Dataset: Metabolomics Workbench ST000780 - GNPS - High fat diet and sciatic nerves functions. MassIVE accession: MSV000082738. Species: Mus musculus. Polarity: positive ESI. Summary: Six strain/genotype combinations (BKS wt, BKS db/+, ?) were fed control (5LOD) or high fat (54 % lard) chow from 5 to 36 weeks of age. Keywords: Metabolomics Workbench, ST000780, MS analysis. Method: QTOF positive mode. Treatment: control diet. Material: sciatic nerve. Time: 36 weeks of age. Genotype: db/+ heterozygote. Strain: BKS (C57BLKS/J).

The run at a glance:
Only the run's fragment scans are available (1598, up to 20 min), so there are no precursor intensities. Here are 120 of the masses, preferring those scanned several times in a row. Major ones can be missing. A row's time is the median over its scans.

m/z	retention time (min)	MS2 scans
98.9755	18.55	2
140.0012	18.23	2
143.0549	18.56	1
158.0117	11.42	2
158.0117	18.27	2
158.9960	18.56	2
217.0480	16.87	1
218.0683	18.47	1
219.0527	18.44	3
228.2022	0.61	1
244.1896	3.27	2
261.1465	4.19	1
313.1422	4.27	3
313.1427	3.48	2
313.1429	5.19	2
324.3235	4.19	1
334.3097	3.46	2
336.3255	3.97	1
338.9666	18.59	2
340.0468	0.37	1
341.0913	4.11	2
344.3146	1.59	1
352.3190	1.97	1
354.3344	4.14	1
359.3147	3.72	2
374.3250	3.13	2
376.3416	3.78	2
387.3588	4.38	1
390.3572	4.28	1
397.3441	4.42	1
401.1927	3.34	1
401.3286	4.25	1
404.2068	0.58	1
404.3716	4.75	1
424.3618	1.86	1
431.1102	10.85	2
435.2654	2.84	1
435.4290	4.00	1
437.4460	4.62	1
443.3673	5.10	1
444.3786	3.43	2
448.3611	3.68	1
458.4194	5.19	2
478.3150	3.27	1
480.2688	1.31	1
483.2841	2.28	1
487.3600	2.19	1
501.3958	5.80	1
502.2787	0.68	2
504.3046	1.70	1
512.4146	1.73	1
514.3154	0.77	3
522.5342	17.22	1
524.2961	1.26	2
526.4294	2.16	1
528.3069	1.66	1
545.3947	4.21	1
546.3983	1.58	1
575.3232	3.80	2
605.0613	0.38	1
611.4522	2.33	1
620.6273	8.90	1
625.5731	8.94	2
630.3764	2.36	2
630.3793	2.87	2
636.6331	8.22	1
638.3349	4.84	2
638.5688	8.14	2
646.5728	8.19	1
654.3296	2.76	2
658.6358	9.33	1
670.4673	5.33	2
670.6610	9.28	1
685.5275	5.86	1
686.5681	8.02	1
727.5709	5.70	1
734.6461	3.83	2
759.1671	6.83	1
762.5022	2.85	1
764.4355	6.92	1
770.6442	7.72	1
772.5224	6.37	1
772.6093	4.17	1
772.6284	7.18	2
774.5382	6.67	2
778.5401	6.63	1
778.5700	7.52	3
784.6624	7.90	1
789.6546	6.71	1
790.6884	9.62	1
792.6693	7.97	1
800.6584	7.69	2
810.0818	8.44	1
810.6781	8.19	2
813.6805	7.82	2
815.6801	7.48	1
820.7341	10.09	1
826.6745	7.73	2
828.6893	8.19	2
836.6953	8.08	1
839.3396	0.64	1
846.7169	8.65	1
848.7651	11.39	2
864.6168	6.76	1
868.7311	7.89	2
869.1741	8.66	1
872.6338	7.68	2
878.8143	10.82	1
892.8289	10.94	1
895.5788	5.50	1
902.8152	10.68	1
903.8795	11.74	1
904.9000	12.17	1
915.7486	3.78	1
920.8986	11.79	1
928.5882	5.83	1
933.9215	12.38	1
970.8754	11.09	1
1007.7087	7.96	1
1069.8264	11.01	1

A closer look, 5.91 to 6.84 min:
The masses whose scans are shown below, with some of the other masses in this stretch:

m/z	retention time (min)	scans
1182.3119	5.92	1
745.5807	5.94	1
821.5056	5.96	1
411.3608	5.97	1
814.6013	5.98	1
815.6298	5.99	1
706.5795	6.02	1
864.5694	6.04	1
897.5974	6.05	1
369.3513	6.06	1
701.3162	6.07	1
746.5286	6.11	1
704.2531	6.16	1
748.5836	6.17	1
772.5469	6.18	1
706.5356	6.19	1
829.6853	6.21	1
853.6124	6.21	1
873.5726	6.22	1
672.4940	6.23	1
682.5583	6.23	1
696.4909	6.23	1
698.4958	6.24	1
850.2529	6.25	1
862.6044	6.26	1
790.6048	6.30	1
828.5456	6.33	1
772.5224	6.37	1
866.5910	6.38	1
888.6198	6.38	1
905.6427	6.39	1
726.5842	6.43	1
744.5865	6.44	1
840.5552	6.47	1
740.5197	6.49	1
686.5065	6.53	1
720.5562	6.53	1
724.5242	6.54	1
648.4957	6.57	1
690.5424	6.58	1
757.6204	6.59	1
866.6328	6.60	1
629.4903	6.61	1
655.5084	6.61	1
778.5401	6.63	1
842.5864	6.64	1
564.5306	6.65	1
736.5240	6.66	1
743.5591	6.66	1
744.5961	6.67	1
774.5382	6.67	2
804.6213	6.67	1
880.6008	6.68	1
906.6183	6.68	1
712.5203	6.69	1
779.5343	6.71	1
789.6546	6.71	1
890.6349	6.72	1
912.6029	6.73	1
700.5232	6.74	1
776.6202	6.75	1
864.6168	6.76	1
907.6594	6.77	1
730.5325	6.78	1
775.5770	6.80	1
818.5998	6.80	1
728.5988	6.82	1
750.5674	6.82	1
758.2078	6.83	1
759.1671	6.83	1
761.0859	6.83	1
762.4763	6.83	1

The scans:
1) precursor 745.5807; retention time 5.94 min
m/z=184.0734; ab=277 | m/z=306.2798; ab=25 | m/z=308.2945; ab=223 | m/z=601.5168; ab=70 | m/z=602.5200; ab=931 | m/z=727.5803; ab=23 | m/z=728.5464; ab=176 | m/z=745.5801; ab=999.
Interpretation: Tentatively the lipid SM 36:2;O3 (C41H82N2O7P, [M]+).
Peak formulas, by exact mass:
  184.0734 = C5H15NO4P+
  308.2945 = C20H38NO+
  745.5801 = precursor

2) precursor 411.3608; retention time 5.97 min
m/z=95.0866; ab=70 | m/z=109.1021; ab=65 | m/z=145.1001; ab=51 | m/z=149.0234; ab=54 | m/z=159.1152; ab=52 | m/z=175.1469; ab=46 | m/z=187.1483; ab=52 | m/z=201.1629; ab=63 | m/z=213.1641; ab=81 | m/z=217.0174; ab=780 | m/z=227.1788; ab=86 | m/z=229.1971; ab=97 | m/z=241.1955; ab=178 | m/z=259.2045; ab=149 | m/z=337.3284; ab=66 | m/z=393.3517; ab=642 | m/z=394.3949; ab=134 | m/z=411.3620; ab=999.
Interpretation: Tentative composition C29H47O+.
Peak formulas, by exact mass:
  95.0866 = C7H11+
  109.1021 = C8H13+
  187.1483 = C14H19+
  201.1629 = C15H21+
  213.1641 = C16H21+
  227.1788 = C17H23+
  241.1955 = C18H25+
  259.2045 = C18H27O+
  393.3517 = C29H45+ loss of H2O
  411.3620 = precursor
Ranked candidates for C29H46O [M+H]+:
  0.16 4alpha-methyl-5alpha-ergosta-8,14,24(28)-trien-3beta-ol, C=C(CCC(C)C1CC=C2C3=C(CCC21C)C1(C)CCC(O)C(C)C1CC3)C(C)C
  0.12 4,4-Dimethylcholesta-8,14,24-trienol, CC(C)=CCCC(C)C1CC=C2C3=C(CCC21C)C1(C)CCC(O)C(C)(C)C1CC3
  0.11 Stigmasta-7,22E,25-trien-3beta-ol, C=C(C)C(C=CC(C)C1CCC2C3=CCC4CC(O)CCC4(C)C3CCC21C)CC
  0.61 something else

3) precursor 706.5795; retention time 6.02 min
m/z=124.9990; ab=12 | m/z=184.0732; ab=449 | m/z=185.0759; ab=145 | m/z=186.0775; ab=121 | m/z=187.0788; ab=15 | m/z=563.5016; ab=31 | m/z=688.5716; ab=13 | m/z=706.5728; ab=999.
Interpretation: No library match. Ranked ion formulas (unconfirmed): C38H81N3O6P+ 0.15.

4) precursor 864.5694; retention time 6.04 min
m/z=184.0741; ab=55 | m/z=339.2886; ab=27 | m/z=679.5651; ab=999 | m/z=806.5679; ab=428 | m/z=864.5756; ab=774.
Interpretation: Probably PS 42:6, C48H82NO10P, as [M+H]+.
Peak formulas, by exact mass:
  184.0741 = C5H15NO4P+
  806.5679 = C46H81NO8P+ loss of C2H2O2
  864.5756 = precursor

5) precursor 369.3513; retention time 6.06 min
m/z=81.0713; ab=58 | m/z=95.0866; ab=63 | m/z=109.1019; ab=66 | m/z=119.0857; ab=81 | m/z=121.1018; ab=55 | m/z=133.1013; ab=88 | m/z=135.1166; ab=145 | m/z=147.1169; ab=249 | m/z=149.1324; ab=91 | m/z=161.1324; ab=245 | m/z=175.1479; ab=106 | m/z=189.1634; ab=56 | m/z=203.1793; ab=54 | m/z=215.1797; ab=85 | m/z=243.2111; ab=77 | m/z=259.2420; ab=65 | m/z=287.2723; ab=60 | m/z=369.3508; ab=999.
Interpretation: Composition C27H45+; not identified further. Likely class: Steroids and steroid derivatives.
Peak formulas, by exact mass:
  95.0866 = C7H11+
  109.1019 = C8H13+
  119.0857 = C9H11+
  121.1018 = C9H13+
  133.1013 = C10H13+
  135.1166 = C10H15+
  147.1169 = C11H15+
  149.1324 = C11H17+
  161.1324 = C12H17+
  175.1479 = C13H19+
  189.1634 = C14H21+
  203.1793 = C15H23+
  215.1797 = C16H23+
  243.2111 = C18H27+
  259.2420 = C19H31+
  287.2723 = C21H35+ loss of C6H10
  369.3508 = precursor

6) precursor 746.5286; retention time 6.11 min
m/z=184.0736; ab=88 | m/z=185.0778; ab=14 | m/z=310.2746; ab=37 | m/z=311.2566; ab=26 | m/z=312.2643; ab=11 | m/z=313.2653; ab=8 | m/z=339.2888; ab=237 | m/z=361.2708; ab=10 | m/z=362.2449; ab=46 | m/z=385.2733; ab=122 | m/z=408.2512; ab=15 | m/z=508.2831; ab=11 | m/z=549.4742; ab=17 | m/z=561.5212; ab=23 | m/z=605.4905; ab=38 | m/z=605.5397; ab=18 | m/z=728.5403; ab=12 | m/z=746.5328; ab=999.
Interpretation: Tentatively the lipid PS O-34:2 (C40H76NO9P, [M+H]+).
Peak formulas, by exact mass:
  184.0736 = C5H15NO4P+
  310.2746 = C19H36NO2+
  311.2566 = C19H35O3+
  339.2888 = C21H39O3+
  362.2449 = C18H37NO4P+
  561.5212 = C37H69O3+
  605.4905 = C34H70O6P+
  746.5328 = precursor

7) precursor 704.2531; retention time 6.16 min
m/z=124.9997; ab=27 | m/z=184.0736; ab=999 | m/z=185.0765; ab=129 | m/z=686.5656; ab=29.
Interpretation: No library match. Ranked ion formulas (unconfirmed): C38H39N3NaO9+ 0.29.

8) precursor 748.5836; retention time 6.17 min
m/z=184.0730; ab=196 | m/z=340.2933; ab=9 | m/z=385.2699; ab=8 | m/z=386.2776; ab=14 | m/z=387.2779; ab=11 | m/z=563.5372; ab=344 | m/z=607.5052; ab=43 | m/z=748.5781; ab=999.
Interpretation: [M+H]+ of PC 33:0, C41H82NO8P (rule-based lipid annotation).
Peak formulas, by exact mass:
  184.0730 = C5H15NO4P+
  563.5372 = C37H71O3+
  607.5052 = C34H72O6P+
  748.5781 = precursor

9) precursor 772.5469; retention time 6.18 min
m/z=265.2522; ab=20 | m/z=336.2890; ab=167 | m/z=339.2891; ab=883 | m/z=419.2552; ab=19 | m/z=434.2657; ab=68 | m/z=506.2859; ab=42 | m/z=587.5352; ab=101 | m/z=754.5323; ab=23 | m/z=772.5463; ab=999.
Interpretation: Tentatively the lipid PS O-36:3 (C42H78NO9P, [M+H]+).
Peak formulas, by exact mass:
  336.2890 = C21H38NO2+
  339.2891 = C21H39O3+
  434.2657 = C21H41NO6P+
  506.2859 = C24H45NO8P+
  772.5463 = precursor

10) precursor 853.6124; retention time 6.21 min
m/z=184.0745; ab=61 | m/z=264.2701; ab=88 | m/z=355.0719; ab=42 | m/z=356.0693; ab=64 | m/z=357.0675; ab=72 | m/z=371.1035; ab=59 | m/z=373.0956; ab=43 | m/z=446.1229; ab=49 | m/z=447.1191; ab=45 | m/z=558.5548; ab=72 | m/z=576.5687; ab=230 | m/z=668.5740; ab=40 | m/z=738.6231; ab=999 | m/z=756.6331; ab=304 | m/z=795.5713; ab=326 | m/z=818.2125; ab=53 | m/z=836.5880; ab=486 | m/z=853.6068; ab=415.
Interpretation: Tentative composition C44H89N2O11S+. Another ion of the same compound would help confirm this.

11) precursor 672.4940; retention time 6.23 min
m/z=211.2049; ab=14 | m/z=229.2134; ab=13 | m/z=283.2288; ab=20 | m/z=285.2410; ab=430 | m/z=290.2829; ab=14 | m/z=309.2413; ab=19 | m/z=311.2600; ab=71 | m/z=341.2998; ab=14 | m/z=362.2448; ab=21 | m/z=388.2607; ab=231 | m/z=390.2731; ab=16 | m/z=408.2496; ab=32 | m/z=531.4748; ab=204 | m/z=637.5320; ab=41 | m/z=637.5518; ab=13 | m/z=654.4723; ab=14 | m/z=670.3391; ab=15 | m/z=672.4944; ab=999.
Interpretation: Tentatively the lipid PE O-32:3 (C37H70NO7P, [M+H]+).
Peak formulas, by exact mass:
  285.2410 = C17H33O3+
  309.2413 = C19H33O3+
  311.2600 = C19H35O3+
  362.2448 = C18H37NO4P+
  388.2607 = C20H39NO4P+
  408.2496 = C19H39NO6P+
  531.4748 = C35H63O3+
  672.4944 = precursor

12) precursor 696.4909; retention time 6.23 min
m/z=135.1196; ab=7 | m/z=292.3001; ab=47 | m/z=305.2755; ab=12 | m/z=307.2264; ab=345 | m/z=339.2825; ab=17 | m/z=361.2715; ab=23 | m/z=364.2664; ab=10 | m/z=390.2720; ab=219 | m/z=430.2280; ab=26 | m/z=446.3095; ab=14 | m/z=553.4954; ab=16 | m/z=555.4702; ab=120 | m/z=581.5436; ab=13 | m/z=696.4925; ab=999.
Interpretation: Tentatively the lipid PE O-34:5 (C39H70NO7P, [M+H]+).
Peak formulas, by exact mass:
  292.3001 = C20H38N+
  307.2264 = C19H31O3+
  361.2715 = C23H37O3+
  553.4954 = C38H65O2+
  696.4925 = precursor

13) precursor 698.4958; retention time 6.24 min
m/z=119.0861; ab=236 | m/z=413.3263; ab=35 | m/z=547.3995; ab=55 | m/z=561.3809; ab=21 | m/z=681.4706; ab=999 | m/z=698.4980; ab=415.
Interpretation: Tentative composition C42H68NO7+.
Peak formulas, by exact mass:
  119.0861 = C9H11+
  547.3995 = C33H55O6+
  681.4706 = C42H65O7+ loss of NH3
  698.4980 = precursor
Ranked candidates for C42H64O7 [M+NH4]+:
  0.14 CCCCCCCCCCCCCCCCCC(=O)OCC(O)C1OC(c2ccc(C)c(C)c2)OC2COC(c3ccc(C)c(C)c3)OC21
  0.86 something else

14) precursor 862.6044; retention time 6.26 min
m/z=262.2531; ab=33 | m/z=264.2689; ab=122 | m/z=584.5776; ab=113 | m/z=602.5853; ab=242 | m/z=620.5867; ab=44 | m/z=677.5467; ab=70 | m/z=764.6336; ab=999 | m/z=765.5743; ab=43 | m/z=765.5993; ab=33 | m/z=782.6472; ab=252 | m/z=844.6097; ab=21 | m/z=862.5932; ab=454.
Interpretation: Composition C46H88NO11S+; not identified further.

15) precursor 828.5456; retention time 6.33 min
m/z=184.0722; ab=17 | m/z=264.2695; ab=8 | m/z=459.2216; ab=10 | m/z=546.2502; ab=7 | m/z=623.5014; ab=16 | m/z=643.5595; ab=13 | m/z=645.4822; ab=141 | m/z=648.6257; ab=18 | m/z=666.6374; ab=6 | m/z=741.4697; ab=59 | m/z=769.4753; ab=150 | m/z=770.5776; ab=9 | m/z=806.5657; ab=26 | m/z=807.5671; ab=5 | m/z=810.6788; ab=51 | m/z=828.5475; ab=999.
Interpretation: Ion C46H80NNaO8P+, likely [M+Na]+ of C46H80NO8P; structure open. Likely class: Glycerophospholipids.
Peak formulas, by exact mass:
  264.2695 = C18H34N+
  741.4697 = C41H69NNaO7P+•
  769.4753 = C43H71NaO8P+ loss of C3H9N
  828.5475 = precursor

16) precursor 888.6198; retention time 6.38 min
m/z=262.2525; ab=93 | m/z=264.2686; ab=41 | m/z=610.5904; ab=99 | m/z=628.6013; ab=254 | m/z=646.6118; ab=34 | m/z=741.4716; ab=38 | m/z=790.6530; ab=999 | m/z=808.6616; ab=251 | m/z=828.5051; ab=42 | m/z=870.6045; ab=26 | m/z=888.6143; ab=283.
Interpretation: Composition C48H90NO11S+; not identified further.

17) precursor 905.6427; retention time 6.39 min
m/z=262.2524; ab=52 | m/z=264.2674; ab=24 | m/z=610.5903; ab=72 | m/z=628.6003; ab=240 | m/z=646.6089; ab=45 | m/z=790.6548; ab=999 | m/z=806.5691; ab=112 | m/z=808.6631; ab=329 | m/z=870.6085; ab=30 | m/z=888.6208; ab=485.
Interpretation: Tentatively the lipid SHexCer 42:3;O2 (C48H89NO11S, [M+NH4]+).
Peak formulas, by exact mass:
  262.2524 = C18H32N+
  610.5903 = C42H76NO+
  808.6631 = C48H90NO8+ loss of H3NO3S
  888.6208 = C48H90NO11S+ loss of NH3

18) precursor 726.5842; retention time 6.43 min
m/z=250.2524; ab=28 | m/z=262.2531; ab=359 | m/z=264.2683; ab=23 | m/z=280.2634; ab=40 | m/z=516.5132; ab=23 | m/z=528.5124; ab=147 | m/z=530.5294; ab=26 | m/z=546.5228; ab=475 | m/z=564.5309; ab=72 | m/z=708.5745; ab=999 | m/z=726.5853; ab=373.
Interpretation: Probably HexCer 36:2;O2, C42H79NO8, as [M+H]+.
Peak formulas, by exact mass:
  262.2531 = C18H32N+
  280.2634 = C18H34NO+
  528.5124 = C36H66NO+
  546.5228 = C36H68NO2+
  708.5745 = C42H78NO7+ loss of H2O
  726.5853 = precursor

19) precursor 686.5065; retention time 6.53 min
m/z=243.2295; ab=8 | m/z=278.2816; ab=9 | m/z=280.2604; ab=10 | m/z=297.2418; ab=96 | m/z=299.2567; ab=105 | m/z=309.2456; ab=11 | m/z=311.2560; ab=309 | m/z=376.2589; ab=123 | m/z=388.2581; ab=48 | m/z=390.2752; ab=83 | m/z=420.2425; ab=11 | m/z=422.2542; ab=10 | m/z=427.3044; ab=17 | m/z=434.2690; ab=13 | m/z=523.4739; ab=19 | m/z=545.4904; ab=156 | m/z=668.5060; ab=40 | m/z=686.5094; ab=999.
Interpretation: Composition C38H73NO7P+; not identified further. Likely class: Glycerophospholipids.
Peak formulas, by exact mass:
  297.2418 = C18H33O3+
  299.2567 = C18H35O3+
  376.2589 = C19H39NO4P+
  390.2752 = C20H41NO4P+
  434.2690 = C21H41NO6P+
  523.4739 = C33H63O4+
  545.4904 = C36H65O3+
  668.5060 = C38H71NO6P+ loss of H2O
  686.5094 = precursor

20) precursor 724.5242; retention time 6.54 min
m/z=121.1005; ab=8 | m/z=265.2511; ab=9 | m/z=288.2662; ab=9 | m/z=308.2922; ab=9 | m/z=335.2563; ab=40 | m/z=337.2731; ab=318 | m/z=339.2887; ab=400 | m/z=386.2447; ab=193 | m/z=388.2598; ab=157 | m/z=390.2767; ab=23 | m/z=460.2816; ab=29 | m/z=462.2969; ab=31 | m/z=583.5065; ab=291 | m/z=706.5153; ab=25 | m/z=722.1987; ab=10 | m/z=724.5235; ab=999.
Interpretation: Tentatively the lipid PE O-36:5 (C41H74NO7P, [M+H]+).
Peak formulas, by exact mass:
  335.2563 = C21H35O3+
  337.2731 = C21H37O3+
  339.2887 = C21H39O3+
  386.2447 = C20H37NO4P+
  388.2598 = C20H39NO4P+
  390.2767 = C20H41NO4P+
  460.2816 = C23H43NO6P+
  462.2969 = C23H45NO6P+
  583.5065 = C39H67O3+
  706.5153 = C41H73NO6P+ loss of H2O
  724.5235 = precursor

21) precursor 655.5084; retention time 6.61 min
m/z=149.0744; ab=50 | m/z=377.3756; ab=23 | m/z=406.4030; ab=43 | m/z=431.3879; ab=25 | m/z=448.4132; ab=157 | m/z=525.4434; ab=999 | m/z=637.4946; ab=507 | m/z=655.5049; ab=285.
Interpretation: Tentative composition C37H71N2O5S+.
Peak formulas, by exact mass:
  149.0744 = C5H13N2OS+
  406.4030 = C27H52NO+
  448.4132 = C29H54NO2+
  637.4946 = C37H69N2O4S+ loss of H2O
  655.5049 = precursor

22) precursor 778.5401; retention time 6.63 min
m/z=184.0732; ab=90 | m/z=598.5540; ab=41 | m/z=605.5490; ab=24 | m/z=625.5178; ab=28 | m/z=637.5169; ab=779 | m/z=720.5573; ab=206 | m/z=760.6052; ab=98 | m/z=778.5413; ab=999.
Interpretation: Composition C44H77NO8P+; not identified further.

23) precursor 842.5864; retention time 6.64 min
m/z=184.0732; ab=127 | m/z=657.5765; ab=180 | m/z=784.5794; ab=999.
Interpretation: Tentative composition C46H85NO10P+. This scan alone may not settle the call.

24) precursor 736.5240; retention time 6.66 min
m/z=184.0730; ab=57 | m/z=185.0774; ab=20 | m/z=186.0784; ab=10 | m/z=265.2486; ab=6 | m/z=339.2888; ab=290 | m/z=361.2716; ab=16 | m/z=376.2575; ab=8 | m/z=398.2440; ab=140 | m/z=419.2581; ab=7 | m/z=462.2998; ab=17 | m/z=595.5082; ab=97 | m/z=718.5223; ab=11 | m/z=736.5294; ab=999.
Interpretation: Tentative composition C42H75NO7P+. Likely class: Glycerophospholipids.
Peak formulas, by exact mass:
  184.0730 = C5H15NO4P+
  339.2888 = C21H39O3+
  361.2716 = C23H37O3+
  398.2440 = C21H37NO4P+
  462.2998 = C23H45NO6P+
  595.5082 = C40H67O3+
  736.5294 = precursor

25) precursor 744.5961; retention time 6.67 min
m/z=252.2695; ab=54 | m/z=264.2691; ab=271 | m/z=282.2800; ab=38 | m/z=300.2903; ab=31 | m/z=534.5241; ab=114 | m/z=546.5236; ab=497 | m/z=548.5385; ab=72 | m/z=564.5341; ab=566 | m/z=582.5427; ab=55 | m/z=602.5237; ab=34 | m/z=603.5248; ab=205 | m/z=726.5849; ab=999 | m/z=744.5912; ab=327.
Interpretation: Tentatively the lipid HexCer 36:1;O3 (C42H81NO9, [M+H]+).
Peak formulas, by exact mass:
  252.2695 = C17H34N+
  264.2691 = C18H34N+
  534.5241 = C35H68NO2+
  546.5236 = C36H68NO2+
  548.5385 = C36H70NO2+
  564.5341 = C36H70NO3+
  582.5427 = C36H72NO4+
  726.5849 = C42H80NO8+ loss of H2O
  744.5912 = precursor

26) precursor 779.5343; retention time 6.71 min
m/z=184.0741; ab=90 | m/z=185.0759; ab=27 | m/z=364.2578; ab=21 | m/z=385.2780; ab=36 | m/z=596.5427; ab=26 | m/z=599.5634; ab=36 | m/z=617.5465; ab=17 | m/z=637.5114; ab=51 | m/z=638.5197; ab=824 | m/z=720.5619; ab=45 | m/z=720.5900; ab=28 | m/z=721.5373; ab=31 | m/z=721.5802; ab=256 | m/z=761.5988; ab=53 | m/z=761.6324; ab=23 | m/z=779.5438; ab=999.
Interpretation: Tentative composition C44H77NO8P+. What was isolated is the M+1 isotope of that ion.

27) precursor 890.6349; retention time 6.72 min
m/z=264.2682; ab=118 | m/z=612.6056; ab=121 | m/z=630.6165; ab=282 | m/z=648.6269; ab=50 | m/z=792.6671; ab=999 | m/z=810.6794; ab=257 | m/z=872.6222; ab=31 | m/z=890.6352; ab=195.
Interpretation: Composition C48H92NO11S+; not identified further.

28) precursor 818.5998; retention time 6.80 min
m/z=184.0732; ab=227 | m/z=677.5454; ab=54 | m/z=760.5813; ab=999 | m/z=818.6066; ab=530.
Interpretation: Tentatively the lipid PC O-40:7 (C48H84NO7P, [M+H]+).
Peak formulas, by exact mass:
  184.0732 = C5H15NO4P+
  760.5813 = C46H81O6P+•
  818.6066 = precursor

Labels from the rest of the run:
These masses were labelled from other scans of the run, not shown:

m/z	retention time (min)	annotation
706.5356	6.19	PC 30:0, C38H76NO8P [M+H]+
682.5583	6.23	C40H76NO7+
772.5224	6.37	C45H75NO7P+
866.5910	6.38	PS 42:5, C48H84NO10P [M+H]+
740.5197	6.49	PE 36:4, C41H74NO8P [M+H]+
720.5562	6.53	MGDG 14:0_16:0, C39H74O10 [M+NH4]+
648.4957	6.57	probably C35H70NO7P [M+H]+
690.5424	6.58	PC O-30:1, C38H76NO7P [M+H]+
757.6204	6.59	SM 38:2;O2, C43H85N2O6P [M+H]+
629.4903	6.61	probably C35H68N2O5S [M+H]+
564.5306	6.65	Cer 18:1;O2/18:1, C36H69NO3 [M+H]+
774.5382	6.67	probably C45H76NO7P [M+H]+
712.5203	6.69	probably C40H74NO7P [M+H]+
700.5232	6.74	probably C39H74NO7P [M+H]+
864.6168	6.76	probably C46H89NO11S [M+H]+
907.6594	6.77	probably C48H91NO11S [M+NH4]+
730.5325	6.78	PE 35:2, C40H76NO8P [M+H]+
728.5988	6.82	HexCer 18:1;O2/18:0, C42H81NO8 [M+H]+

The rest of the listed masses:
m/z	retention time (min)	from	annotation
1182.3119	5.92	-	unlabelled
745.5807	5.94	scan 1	tentatively SM 36:2;O3, C41H82N2O7P [M]+
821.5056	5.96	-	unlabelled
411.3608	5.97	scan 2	tentatively C29H47O+
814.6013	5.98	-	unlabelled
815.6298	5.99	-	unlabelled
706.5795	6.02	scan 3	unlabelled
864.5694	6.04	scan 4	likely PS 42:6, C48H82NO10P [M+H]+
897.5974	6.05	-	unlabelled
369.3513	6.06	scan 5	C27H45+
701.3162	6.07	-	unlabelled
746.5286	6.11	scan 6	tentatively PS O-34:2, C40H76NO9P [M+H]+
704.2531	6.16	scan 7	unlabelled
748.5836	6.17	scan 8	PC 33:0, C41H82NO8P [M+H]+
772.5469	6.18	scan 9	tentatively PS O-36:3, C42H78NO9P [M+H]+
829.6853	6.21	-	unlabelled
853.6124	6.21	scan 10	tentatively C44H89N2O11S+
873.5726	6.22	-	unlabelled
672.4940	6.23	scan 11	tentatively PE O-32:3, C37H70NO7P [M+H]+
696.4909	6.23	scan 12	tentatively PE O-34:5, C39H70NO7P [M+H]+
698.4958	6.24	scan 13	tentatively C42H68NO7+
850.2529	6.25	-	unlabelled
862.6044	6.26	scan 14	probably C46H88NO11S+
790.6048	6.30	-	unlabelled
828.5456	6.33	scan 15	probably C46H80NO8P [M+Na]+
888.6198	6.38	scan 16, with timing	probably [M+H]+ of the molecule that gives 905.6427 (tentatively SHexCer 42:3;O2)
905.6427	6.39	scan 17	tentatively SHexCer 42:3;O2, C48H89NO11S [M+NH4]+
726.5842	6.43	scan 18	likely HexCer 36:2;O2, C42H79NO8 [M+H]+
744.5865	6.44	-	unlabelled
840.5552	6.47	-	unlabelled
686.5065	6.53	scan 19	C38H73NO7P+
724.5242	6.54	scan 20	tentatively PE O-36:5, C41H74NO7P [M+H]+
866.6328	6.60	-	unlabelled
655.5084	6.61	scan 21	tentatively C37H71N2O5S+
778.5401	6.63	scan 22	probably C44H77NO8P+
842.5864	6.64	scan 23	tentatively C46H85NO10P+
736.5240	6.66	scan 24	tentatively C42H75NO7P+
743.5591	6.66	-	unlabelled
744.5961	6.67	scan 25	tentatively HexCer 36:1;O3, C42H81NO9 [M+H]+
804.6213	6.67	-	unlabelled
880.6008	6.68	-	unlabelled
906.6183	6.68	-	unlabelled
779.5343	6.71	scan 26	perhaps an isotope peak of C44H77NO8P+
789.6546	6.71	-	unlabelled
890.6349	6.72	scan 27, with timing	probably [M+H]+ of the molecule that gives 907.6594 (C48H91NO11S)
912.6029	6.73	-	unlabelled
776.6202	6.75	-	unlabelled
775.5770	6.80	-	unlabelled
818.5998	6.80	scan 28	tentatively PC O-40:7, C48H84NO7P [M+H]+
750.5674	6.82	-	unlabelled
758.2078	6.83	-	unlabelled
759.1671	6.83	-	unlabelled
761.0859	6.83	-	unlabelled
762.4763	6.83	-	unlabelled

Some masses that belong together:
- At 6.39 min, 2 masses probably come from one molecule, tentatively SHexCer 42:3;O2 (C48H89NO11S): 905.6427 [M+NH4]+ and 888.6198 [M+H]+.
- At 6.77 min, 2 masses probably come from one molecule, C48H91NO11S: 907.6594 [M+NH4]+ and 890.6349 [M+H]+.